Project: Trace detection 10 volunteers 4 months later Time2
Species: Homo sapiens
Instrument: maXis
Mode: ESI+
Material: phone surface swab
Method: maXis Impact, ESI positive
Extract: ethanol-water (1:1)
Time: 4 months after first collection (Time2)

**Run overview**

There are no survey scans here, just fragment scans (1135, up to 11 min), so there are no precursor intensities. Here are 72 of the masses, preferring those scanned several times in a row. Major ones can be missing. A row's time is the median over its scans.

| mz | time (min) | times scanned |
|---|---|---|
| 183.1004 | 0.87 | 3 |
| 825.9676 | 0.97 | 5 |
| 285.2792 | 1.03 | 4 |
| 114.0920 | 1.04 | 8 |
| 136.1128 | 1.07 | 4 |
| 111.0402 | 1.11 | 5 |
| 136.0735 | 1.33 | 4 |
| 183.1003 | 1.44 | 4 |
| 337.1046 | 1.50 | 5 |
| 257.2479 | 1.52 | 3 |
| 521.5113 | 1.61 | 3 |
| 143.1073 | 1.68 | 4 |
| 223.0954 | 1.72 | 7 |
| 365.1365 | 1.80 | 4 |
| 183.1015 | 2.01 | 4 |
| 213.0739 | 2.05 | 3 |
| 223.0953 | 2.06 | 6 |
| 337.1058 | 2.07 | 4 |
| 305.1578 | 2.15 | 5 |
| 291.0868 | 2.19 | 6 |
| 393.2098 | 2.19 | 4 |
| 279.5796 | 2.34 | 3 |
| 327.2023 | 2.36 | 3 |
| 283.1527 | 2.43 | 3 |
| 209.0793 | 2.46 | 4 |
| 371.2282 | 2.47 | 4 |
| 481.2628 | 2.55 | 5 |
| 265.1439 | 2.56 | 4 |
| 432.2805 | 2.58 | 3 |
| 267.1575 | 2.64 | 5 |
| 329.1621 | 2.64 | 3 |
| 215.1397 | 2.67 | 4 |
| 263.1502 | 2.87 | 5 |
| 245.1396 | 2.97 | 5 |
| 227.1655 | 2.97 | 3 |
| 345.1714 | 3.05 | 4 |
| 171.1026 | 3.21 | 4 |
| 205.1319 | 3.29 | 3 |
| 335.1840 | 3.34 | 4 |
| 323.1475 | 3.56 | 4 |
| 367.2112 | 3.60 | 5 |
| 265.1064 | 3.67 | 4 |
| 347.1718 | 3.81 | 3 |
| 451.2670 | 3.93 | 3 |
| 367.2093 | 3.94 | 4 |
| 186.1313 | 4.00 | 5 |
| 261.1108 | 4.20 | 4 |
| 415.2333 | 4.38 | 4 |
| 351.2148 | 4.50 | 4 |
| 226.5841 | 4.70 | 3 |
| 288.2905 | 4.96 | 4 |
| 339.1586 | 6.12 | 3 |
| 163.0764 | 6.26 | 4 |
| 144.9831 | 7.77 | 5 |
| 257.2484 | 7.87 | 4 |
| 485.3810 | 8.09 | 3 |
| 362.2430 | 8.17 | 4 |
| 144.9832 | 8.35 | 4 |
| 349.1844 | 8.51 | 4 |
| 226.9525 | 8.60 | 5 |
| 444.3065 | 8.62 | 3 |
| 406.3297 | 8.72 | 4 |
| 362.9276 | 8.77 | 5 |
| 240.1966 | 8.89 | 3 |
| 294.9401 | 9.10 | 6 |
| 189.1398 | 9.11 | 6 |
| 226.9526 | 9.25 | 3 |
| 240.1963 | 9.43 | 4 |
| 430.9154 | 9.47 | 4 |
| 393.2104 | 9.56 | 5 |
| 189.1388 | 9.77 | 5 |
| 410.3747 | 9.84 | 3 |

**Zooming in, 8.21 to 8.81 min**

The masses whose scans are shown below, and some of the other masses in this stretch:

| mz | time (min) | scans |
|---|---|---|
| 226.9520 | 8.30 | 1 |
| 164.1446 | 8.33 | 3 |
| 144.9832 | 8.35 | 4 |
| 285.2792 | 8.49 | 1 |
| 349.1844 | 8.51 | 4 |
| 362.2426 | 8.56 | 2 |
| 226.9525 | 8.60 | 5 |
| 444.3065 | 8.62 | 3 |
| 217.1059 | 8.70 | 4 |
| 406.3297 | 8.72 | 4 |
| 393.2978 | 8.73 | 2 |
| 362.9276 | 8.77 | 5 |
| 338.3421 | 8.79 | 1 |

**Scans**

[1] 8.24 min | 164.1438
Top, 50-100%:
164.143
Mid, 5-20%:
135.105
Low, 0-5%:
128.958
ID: Ion formula probably C11H18N+. A better scan would help confirm this.
Chance of each structure for C11H17N [M+H]+:
  Etilamfetamine, CCNC(C)Cc1ccccc1 25%
  Dimethylamphetamine, CC(Cc1ccccc1)N(C)C 3%
  Mephentermine, CNC(C)(C)Cc1ccccc1 3%
  not listed 69%

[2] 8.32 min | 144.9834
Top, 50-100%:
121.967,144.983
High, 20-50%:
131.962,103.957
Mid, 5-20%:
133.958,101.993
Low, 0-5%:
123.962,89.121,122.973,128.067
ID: Ion formula probably C5H2N2NaS+. A better scan would help confirm this. Much of the strong signal is not assigned to this ion.

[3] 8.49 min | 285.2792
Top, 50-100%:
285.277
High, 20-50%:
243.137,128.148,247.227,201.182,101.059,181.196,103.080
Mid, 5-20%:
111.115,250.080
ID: Ion formula probably C18H37O2+.

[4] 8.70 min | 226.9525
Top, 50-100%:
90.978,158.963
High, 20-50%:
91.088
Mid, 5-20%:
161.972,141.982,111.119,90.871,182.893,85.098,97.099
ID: Reads as salt cluster ion.

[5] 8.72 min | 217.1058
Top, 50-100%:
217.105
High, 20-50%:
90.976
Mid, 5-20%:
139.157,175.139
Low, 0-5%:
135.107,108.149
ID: Reads as inorganic or metal-containing ion. A better scan would help confirm this.

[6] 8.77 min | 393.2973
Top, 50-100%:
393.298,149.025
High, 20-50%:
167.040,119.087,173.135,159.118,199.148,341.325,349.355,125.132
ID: Ion formula probably C22H42NaO4+. A better scan would help confirm this.

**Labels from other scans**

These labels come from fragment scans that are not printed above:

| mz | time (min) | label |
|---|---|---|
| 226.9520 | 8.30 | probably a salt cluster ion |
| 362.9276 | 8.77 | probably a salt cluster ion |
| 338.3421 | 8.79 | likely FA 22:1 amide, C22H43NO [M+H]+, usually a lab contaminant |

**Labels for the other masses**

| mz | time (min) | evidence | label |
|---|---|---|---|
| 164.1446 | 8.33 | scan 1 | tentatively C11H18N+ |
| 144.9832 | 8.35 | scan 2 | tentatively C5H2N2NaS+ (the spectrum may be mixed) |
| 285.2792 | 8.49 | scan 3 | tentatively C18H37O2+ |
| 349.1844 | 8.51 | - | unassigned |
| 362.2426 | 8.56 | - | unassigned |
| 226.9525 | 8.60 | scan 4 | probably a salt cluster ion |
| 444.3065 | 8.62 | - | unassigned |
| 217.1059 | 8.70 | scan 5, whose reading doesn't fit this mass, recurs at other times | unassigned (perhaps background, or a peak's tail) |
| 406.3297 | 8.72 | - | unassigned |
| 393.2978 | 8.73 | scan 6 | tentatively C22H42NaO4+ |